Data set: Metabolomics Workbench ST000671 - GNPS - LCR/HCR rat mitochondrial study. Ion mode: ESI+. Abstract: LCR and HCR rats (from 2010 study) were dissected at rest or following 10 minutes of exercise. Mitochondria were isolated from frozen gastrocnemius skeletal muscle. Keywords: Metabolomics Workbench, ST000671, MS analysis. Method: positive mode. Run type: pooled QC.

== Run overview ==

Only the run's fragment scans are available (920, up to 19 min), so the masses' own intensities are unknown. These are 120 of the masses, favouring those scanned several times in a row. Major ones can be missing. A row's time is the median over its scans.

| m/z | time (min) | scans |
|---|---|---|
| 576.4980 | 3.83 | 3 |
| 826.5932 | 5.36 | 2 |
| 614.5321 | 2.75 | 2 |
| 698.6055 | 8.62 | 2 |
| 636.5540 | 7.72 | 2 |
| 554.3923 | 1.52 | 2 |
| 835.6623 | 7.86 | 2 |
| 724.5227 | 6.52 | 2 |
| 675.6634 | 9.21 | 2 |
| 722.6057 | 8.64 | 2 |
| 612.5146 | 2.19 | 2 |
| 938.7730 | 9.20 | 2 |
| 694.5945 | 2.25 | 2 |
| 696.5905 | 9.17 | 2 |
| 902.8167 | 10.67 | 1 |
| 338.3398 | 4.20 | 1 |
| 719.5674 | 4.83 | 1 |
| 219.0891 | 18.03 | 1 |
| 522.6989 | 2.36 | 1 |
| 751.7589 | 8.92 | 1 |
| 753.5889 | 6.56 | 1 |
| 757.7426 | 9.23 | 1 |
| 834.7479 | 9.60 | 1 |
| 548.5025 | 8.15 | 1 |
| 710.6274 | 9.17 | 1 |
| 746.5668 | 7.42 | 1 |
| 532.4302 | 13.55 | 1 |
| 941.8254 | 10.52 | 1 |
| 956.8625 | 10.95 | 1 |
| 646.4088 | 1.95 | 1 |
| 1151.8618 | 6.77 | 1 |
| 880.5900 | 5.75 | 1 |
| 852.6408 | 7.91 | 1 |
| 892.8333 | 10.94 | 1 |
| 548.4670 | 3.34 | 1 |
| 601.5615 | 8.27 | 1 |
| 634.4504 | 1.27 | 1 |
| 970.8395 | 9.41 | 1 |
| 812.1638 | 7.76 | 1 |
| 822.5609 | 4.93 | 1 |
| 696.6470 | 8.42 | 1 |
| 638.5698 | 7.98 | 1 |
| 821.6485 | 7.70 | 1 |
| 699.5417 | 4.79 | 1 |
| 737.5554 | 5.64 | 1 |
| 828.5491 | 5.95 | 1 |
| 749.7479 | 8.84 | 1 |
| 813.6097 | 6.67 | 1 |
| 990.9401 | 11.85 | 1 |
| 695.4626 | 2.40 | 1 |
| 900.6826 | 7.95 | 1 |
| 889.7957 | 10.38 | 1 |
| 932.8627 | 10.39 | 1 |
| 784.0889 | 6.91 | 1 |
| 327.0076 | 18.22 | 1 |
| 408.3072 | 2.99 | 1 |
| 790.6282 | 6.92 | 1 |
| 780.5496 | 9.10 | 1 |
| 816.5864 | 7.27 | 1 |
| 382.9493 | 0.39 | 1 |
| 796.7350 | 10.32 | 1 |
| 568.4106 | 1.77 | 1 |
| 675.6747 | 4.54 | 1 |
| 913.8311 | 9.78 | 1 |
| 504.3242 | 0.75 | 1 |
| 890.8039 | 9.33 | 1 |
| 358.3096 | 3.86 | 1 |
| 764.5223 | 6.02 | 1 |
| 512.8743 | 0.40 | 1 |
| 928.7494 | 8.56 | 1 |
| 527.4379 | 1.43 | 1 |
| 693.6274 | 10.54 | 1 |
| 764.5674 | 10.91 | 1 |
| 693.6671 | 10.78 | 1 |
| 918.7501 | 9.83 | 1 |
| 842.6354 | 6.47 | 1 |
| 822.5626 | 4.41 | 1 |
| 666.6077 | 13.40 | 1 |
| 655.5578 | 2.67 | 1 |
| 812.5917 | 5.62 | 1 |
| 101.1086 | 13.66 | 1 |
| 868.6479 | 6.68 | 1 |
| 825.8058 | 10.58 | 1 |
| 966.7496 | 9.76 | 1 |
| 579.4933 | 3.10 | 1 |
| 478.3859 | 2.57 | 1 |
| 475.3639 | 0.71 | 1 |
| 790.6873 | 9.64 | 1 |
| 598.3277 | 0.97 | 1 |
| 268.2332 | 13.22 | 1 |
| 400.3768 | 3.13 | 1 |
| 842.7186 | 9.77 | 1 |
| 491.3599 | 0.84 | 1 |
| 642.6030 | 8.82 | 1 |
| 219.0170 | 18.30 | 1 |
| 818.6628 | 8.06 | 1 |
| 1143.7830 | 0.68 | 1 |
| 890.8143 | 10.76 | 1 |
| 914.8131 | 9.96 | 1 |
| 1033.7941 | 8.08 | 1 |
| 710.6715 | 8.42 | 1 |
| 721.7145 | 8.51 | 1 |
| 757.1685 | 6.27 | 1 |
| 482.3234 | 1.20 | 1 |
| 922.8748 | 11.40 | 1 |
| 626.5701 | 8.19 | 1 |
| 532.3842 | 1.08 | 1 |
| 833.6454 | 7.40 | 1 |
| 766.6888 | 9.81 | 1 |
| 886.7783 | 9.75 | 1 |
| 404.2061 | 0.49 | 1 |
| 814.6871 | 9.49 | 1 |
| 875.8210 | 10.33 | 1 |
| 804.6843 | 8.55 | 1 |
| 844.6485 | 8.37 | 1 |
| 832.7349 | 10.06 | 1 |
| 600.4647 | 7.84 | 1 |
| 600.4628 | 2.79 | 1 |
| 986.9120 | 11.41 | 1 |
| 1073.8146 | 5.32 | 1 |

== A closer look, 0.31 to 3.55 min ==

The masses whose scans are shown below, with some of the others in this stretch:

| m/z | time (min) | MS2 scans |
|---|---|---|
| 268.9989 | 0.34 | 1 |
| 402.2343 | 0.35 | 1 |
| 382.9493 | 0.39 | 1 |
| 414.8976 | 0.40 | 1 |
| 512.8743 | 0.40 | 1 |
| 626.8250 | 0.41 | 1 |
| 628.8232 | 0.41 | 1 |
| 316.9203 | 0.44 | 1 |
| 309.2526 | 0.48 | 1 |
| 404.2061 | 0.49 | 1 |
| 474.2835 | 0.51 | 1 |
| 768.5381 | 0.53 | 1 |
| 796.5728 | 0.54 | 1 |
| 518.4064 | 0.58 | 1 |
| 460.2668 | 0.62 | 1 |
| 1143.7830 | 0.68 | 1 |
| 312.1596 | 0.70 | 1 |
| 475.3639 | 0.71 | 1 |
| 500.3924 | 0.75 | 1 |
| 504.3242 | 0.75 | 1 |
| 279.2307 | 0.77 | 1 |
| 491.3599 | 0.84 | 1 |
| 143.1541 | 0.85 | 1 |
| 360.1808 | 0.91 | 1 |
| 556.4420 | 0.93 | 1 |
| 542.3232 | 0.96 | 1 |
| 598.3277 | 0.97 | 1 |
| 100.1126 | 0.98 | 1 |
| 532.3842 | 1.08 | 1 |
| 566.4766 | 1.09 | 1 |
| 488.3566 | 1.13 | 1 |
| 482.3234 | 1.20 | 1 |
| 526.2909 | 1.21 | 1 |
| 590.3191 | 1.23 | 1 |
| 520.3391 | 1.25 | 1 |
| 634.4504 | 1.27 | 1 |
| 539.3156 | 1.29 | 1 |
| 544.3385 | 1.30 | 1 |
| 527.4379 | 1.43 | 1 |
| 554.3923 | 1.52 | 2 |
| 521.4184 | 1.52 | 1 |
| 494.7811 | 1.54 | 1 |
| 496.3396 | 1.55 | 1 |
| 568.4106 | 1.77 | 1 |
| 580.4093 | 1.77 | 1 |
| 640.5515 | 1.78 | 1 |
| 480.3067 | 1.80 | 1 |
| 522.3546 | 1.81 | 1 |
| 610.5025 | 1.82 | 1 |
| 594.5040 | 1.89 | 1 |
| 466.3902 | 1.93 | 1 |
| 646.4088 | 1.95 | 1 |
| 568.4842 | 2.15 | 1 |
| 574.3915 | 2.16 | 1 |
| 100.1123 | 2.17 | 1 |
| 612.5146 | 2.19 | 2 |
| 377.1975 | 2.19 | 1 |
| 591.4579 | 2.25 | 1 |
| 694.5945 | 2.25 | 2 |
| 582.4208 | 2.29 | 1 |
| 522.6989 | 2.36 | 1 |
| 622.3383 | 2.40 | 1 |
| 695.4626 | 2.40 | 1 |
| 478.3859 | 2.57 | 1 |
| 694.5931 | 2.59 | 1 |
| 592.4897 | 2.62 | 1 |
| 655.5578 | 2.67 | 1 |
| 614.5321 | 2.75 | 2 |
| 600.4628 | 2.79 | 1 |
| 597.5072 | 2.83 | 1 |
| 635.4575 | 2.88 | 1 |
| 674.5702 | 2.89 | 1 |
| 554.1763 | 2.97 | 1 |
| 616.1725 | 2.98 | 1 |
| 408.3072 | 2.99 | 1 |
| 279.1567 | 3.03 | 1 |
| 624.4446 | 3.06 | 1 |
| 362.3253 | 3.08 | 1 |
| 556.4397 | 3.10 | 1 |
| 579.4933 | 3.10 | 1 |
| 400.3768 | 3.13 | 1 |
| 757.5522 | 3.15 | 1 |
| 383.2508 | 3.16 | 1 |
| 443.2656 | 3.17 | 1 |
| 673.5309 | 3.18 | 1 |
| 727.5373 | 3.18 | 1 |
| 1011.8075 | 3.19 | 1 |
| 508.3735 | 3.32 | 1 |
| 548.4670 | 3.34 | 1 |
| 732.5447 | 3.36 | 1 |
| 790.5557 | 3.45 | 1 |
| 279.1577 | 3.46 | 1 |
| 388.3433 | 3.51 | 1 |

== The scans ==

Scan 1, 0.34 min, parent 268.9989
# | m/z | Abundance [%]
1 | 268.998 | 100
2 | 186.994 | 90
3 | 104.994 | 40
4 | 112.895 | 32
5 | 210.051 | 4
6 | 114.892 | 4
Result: Probably not a sample metabolite as such: salt cluster ion, C6H9O6Na4+. (p = 0.97)

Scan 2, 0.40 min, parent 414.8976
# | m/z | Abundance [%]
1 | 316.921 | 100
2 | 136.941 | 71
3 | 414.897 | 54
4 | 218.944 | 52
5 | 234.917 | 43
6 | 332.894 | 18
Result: Reads as inorganic or metal-containing ion. (p = 0.80)

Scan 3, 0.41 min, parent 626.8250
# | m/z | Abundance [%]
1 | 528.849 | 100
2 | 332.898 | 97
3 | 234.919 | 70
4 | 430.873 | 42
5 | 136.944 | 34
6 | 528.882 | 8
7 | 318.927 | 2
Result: Reads as inorganic or metal-containing ion. (p = 0.80)

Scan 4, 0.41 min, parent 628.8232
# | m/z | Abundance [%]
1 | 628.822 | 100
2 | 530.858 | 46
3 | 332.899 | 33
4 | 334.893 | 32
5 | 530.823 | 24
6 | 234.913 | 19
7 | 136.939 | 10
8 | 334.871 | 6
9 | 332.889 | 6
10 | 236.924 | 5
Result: Reads as inorganic or metal-containing ion. This scan alone may not settle the call. (p = 0.78)

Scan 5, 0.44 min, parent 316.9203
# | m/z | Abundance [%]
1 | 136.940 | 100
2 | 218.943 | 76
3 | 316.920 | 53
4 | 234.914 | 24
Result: Probably not a sample metabolite as such: salt cluster ion, C4H9O8PNaK2+. (p = 0.97)

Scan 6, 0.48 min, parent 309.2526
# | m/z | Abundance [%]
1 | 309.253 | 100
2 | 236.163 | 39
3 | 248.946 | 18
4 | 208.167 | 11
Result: Best ion formula, uncertain: C18H33N2O2+. (p = 0.57).
Assigned peaks:
- 309.253: precursor
- 236.163: C14H22NO2+ loss of C4H11N

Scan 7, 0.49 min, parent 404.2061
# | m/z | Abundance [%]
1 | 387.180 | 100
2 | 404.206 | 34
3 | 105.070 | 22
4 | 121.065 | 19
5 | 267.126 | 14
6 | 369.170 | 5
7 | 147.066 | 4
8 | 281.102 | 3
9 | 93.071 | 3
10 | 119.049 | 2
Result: C22H30NO6+; most likely C22H26O6 as [M+NH4]+. No structure assigned. (p = 0.99).
Assigned peaks:
- 404.206: precursor
- 387.180: C22H27O6+ loss of NH3
- 369.170: C22H25O5+ loss of H2O + NH3
- 267.126: C17H17NO2+•
- 121.065: C8H9O+
- 105.070: C8H9+
Chance of each structure for C22H26O6 [M+NH4]+:
- Cc1ccc(C2OC3COC(c4ccc(C)cc4)OC3C(C(O)CO)O2)cc1: 0.47
- Cc1cccc(C2OC3COC(c4cccc(C)c4)OC3C(C(O)CO)O2)c1: 0.06
- Cc1ccccc1C1OC2COC(c3ccccc3C)OC2C(C(O)CO)O1: 0.05
- Cc1ccc(C2OCC(C3OC(c4ccc(C)cc4)OC3C(O)CO)O2)cc1: 0.04
- none of these: 0.38

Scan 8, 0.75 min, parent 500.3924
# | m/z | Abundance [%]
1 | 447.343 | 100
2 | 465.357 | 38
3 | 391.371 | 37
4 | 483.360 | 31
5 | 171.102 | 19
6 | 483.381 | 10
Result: Precursor loses H2O + NH3 to 465.357. Small ions: 171.102 C9H15O3+. No formula scored well. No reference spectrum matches.

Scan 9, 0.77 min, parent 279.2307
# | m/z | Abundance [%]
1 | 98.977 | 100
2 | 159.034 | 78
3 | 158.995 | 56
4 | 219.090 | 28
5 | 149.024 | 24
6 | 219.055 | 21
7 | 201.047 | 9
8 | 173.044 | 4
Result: Best ion formula, uncertain: C18H31O2+. This spectrum alone may not be enough to confirm it. Much of the strong signal is not assigned to this ion.

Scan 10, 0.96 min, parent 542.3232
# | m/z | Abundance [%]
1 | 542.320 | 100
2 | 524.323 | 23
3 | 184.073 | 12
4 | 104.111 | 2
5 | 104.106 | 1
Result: Ion formula C28H49NO7P+; adduct and structure open.

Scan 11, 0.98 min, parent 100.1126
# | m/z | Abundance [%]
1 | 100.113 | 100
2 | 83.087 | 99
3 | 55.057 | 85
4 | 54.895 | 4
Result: Ion formula C6H14N+; adduct and structure open. (p = 0.92). Class: Organonitrogen compounds.
Assigned peaks:
- 100.113: precursor
- 83.087: C6H11+ loss of NH3

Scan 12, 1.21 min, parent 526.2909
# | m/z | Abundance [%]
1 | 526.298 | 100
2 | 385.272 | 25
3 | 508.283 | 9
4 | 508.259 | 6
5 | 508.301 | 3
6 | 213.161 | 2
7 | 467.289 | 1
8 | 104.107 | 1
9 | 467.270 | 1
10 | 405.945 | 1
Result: LPE 22:6, C27H44NO7P, [M+H]+; lysophosphatidylethanolamine by its class-specific fragments.
Assigned peaks:
- 526.298: precursor
- 508.283: C27H43NO6P+ loss of H2O
- 508.259: C27H41O7P+•
- 467.289: C26H44O5P+ loss of CHNO2

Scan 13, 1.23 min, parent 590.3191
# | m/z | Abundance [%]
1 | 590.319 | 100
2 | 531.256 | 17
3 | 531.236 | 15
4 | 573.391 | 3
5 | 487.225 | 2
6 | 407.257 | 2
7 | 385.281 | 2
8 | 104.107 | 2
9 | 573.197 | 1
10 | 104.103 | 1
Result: Best ion formula, uncertain: C30H50NNaO7P+.

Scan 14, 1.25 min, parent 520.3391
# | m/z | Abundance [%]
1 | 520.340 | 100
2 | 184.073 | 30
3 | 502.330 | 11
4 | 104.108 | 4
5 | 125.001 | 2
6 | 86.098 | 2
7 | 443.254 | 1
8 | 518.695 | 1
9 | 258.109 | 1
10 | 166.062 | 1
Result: [M+H]+ of LPC 18:2, C26H50NO7P (rule-based lipid annotation).
Assigned peaks:
- 520.340: precursor
- 502.330: C26H49NO6P+ loss of H2O
- 184.073: C5H15NO4P+
- 104.108: C5H14NO+

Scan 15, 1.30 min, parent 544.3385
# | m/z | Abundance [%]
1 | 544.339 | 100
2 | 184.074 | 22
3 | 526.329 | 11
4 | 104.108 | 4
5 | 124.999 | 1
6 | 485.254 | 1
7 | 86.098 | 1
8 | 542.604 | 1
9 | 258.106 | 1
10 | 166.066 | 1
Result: Fragments are those of a lysophosphatidylcholine. Mass fits LPC 20:4, C28H50NO7P, as [M+H]+.
Assigned peaks:
- 544.339: precursor
- 526.329: C28H49NO6P+ loss of H2O
- 184.074: C5H15NO4P+
- 124.999: C2H6O4P+
- 104.108: C5H14NO+

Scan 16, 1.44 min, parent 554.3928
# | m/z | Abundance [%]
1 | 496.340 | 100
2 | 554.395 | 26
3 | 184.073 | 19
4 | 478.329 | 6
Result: Formula candidates: C33H52N3O4+ 0.10. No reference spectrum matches.

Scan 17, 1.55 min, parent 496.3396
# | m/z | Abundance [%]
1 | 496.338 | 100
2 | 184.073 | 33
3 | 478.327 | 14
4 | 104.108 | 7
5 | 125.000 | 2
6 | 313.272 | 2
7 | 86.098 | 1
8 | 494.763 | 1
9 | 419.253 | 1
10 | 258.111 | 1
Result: lysophosphatidylcholine; LPC 16:0; C24H50NO7P; [M+H]+. Branching and the place of the chain on the backbone are not determined.
Assigned peaks:
- 496.338: precursor
- 478.327: C24H49NO6P+ loss of H2O
- 313.272: C19H37O3+ loss of C5H14NO4P
- 184.073: C5H15NO4P+
- 125.000: C2H6O4P+
- 104.108: C5H14NO+

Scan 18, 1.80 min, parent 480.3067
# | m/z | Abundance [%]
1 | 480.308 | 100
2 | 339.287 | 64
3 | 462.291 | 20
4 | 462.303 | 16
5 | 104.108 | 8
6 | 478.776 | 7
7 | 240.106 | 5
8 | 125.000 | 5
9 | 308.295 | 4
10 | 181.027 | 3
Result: LPE 18:1, C23H46NO7P, [M+H]+; lysophosphatidylethanolamine by its class-specific fragments.
Assigned peaks:
- 480.308: precursor
- 339.287: C21H39O3+ loss of C2H8NO4P
- 308.295: C20H38NO+ loss of C3H9O6P
- 181.027: C5H10O5P+

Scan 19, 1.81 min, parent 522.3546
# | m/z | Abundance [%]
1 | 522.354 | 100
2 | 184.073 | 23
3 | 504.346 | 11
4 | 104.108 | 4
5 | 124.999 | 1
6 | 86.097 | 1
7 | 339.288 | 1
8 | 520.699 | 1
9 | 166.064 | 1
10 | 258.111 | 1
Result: lysophosphatidylcholine; LPC 18:1; C26H52NO7P; [M+H]+.
Assigned peaks:
- 522.354: precursor
- 504.346: C26H51NO6P+ loss of H2O
- 339.288: C21H39O3+ loss of C5H14NO4P
- 184.073: C5H15NO4P+
- 124.999: C2H6O4P+
- 104.108: C5H14NO+
- 86.097: C5H12N+

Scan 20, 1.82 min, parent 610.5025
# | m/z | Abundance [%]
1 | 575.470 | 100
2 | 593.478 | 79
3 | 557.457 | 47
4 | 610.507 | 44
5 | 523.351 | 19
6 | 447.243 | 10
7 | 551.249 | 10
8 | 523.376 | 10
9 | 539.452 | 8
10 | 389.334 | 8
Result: C36H68NO6+; most likely C36H64O6 as [M+NH4]+. No structure assigned. (p = 0.94).
Assigned peaks:
- 610.507: precursor
- 593.478: C36H65O6+ loss of NH3
- 575.470: C36H63O5+ loss of H2O + NH3
- 557.457: C36H61O4+ loss of 2 H2O + NH3

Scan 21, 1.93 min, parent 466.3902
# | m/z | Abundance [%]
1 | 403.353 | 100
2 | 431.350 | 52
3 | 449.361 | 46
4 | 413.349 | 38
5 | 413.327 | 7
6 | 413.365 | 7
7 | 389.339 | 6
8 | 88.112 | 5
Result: Ion formula C28H52NO4+; adduct and structure open. (p = 1.00).
Assigned peaks:
- 449.361: C28H49O4+ loss of NH3
- 431.350: C28H47O3+ loss of H2O + NH3

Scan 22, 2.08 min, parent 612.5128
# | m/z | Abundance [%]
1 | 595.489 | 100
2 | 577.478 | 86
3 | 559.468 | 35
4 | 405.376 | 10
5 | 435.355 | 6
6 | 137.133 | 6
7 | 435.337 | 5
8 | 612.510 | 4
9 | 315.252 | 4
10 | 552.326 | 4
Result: C36H70NO6+; most likely C36H66O6 as [M+NH4]+. No structure assigned. (p = 0.82).
Assigned peaks:
- 595.489: C36H67O6+ loss of NH3
- 559.468: C36H63O4+ loss of 2 H2O + NH3
- 405.376: C27H49O2+
- 137.133: C10H17+

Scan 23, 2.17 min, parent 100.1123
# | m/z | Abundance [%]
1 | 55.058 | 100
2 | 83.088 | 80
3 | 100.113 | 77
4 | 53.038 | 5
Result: Best ion formula, uncertain: C6H14N+. This scan alone may not settle the call.

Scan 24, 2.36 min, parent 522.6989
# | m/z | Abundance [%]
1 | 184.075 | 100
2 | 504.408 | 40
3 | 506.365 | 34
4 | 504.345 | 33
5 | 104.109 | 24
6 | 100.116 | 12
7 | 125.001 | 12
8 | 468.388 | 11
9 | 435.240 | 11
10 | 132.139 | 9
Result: Small ions: 132.139 C7H18NO+. No formula scored well. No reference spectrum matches.

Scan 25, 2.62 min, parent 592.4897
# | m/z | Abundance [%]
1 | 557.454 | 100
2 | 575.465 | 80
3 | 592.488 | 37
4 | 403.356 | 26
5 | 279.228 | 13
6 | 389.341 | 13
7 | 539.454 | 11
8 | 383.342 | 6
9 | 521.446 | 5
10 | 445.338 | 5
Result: C36H66NO5+; most likely C36H62O5 as [M+NH4]+. No structure assigned. (p = 0.92).
Assigned peaks:
- 592.488: precursor
- 575.465: C36H63O5+ loss of NH3
- 557.454: C36H61O4+ loss of H2O + NH3
- 403.356: C27H47O2+ loss of C9H19NO3
- 389.341: C26H45O2+

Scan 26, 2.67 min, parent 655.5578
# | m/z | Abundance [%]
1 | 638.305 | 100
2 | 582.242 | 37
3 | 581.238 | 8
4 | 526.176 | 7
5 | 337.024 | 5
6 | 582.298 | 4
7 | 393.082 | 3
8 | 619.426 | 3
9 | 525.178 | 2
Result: Best ion formula, uncertain: C38H75N2O6+. Another ion of the same compound would help confirm this. Much of the strong signal is not assigned to this ion.

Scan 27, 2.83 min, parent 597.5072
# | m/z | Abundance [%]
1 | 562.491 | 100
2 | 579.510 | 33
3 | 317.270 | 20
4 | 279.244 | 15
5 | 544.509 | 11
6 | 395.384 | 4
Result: Best ion formula, uncertain: C36H69O6+. Another ion of the same compound would help confirm this.

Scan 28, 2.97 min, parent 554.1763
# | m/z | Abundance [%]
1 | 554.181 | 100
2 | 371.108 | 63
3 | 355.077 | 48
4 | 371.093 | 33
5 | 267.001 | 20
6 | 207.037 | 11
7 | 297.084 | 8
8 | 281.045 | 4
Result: Reads as siloxane background ion. (p = 0.95)

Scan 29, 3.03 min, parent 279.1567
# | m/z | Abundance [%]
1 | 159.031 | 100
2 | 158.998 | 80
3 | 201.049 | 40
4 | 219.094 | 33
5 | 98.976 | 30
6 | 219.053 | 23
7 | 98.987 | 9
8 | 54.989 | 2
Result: Probably not a sample metabolite as such: calcium adduct ion, CaC10H27N2O4+. (p = 0.73)

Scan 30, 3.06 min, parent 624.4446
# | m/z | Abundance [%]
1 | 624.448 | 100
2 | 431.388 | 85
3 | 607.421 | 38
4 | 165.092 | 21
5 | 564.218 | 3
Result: C35H62NO8+; most likely C35H58O8 as [M+NH4]+. No structure assigned. (p = 1.00). Class: Prenol lipids.
Assigned peaks:
- 624.448: precursor
- 607.421: C35H59O8+ loss of NH3
- 431.388: C29H51O2+ loss of C6H11NO6
- 165.092: C10H13O2+
Chance of each structure for C35H58O8 [M+NH4]+:
- Cc1c(C)c2c(c(C)c1OC1OC(C(=O)O)C(O)C(O)C1O)CCC(C)(CCCC(C)CCCC(C)CCCC(C)C)O2 (in silico): 0.23
- none of these: 0.77

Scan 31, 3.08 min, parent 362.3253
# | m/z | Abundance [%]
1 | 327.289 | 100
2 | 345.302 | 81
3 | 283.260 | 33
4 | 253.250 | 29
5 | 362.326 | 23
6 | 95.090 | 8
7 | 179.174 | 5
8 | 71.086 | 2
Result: Probably MG 17:0, C20H40O4, as [M+NH4]+. (p = 0.80).
Assigned peaks:
- 362.326: precursor
- 345.302: C20H41O4+ loss of NH3
- 327.289: C20H39O3+ loss of H2O + NH3

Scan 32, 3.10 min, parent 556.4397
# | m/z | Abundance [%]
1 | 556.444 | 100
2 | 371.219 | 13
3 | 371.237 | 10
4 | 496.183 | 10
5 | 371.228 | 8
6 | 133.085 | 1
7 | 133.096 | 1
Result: Best ion formula, uncertain: C28H62NO9+.

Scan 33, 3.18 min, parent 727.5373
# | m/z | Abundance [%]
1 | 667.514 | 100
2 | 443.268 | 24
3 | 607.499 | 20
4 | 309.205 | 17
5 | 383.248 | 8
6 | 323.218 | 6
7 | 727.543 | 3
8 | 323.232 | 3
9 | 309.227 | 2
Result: Formula candidates: C40H76N2O7P+ 0.25. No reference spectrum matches.

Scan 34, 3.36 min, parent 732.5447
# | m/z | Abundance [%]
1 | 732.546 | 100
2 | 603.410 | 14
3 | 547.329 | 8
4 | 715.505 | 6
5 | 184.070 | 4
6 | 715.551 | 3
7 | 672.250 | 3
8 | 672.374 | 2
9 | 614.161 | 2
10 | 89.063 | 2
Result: Best ion formula, uncertain: C36H78NO13+. This spectrum alone may not be enough to confirm it.

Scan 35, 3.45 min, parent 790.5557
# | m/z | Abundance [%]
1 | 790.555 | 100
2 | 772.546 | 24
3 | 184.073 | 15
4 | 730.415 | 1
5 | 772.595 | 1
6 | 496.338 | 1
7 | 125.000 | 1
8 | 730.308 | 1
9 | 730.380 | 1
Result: Best ion formula, uncertain: C42H81NO10P+. (p = 0.50).
Assigned peaks:
- 790.555: precursor
- 772.546: C42H79NO9P+ loss of H2O
- 184.073: C5H15NO4P+

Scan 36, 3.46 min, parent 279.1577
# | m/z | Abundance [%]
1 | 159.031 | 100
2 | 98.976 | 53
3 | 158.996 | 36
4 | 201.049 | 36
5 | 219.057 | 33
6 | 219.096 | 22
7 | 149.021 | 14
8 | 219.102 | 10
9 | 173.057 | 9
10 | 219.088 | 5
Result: Probably not a sample metabolite as such: calcium adduct ion, CaC10H27N2O4+. (p = 0.73)

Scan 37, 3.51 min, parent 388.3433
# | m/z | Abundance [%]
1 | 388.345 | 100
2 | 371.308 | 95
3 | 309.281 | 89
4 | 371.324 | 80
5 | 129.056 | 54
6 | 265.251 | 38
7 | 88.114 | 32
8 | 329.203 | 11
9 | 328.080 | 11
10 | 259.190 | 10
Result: Best ion formula, uncertain: C22H46NO4+.

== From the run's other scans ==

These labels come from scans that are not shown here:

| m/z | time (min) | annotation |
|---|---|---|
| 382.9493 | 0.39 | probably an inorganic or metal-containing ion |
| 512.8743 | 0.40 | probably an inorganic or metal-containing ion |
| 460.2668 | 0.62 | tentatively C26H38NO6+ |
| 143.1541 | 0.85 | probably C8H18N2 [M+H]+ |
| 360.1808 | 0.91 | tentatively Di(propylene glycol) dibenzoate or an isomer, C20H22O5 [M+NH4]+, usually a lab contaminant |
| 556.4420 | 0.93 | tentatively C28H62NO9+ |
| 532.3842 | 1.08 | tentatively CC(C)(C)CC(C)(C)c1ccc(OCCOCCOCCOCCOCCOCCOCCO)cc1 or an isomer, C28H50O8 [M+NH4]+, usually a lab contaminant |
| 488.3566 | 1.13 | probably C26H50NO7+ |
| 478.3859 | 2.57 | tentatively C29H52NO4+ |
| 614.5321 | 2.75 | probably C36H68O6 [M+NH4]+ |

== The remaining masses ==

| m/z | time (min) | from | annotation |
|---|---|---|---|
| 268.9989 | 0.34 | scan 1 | probably a salt cluster ion |
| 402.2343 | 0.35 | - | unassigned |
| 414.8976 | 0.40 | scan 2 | probably an inorganic or metal-containing ion |
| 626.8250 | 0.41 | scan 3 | probably an inorganic or metal-containing ion |
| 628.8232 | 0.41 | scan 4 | probably an inorganic or metal-containing ion |
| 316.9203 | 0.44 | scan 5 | probably a salt cluster ion |
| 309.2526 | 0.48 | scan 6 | tentatively C18H33N2O2+ |
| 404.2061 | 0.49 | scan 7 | probably C22H26O6 [M+NH4]+ |
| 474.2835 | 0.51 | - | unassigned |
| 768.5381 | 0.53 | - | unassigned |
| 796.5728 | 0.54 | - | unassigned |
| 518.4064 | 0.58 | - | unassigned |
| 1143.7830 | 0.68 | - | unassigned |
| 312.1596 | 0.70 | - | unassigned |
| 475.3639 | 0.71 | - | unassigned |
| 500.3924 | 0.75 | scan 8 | unassigned |
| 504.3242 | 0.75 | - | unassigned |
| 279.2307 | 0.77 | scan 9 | tentatively C18H31O2+ (the spectrum may be mixed) |
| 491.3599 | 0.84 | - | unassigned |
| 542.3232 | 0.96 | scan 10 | probably C28H49NO7P+ |
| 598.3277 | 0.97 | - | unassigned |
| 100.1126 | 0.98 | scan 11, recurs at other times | C6H14N+ (perhaps background, or a peak's tail) |
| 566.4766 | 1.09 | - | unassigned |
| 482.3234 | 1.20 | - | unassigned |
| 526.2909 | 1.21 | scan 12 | LPE 22:6, C27H44NO7P [M+H]+ |
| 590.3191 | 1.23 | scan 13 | tentatively C30H50NNaO7P+ |
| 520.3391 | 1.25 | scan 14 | LPC 18:2, C26H50NO7P [M+H]+ |
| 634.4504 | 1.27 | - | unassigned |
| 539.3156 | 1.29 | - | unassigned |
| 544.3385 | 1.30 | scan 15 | LPC 20:4, C28H50NO7P [M+H]+ |
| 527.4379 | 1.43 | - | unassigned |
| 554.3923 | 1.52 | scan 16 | unassigned |
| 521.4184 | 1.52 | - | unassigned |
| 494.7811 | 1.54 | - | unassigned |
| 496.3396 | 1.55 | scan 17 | LPC 16:0, C24H50NO7P [M+H]+ |
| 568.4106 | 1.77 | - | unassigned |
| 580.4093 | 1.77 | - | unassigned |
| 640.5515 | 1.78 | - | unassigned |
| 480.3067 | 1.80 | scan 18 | LPE 18:1, C23H46NO7P [M+H]+ |
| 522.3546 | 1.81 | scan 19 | LPC 18:1, C26H52NO7P [M+H]+ |
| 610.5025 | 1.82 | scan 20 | probably C36H64O6 [M+NH4]+ |
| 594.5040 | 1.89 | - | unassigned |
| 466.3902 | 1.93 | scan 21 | C28H52NO4+ |
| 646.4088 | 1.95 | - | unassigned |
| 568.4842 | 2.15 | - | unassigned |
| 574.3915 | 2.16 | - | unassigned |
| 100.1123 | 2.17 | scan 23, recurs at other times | tentatively C6H14N+ (perhaps background, or a peak's tail) |
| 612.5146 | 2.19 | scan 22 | probably C36H66O6 [M+NH4]+ |
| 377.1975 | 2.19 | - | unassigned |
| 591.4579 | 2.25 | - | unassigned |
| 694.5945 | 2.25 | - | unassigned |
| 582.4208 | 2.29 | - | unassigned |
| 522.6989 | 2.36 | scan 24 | unassigned |
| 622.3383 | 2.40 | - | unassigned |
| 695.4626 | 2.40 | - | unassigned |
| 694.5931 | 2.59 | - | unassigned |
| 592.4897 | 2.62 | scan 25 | probably C36H62O5 [M+NH4]+ |
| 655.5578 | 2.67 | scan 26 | tentatively C38H75N2O6+ (the spectrum may be mixed) |
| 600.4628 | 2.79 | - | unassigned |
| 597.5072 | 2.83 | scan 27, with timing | probably [M+H]+ of the molecule that gives 614.5321 (C36H68O6) |
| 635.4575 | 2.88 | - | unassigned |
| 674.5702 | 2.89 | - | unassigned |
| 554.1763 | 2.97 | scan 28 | probably a siloxane background ion |
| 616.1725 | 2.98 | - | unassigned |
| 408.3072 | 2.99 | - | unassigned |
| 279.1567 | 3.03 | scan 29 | probably a calcium adduct ion |
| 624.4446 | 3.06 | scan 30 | probably C35H58O8 [M+NH4]+ |
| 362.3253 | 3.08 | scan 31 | likely MG 17:0, C20H40O4 [M+NH4]+ |
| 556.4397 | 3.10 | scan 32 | tentatively C28H62NO9+ |
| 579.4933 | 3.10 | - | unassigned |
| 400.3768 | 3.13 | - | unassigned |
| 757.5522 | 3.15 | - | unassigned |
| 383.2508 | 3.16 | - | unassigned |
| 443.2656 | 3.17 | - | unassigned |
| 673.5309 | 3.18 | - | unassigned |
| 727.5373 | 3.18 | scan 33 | unassigned |
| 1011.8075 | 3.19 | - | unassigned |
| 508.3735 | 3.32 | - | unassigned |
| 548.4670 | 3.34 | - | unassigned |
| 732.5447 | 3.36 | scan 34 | tentatively C36H78NO13+ |
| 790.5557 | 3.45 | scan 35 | tentatively C42H81NO10P+ |
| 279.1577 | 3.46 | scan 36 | probably a calcium adduct ion |
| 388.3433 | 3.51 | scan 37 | tentatively C22H46NO4+ |

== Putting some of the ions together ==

- At 2.75 min, 2 masses probably come from one molecule, C36H68O6: 614.5321 [M+NH4]+ and 597.5072 [M+H]+.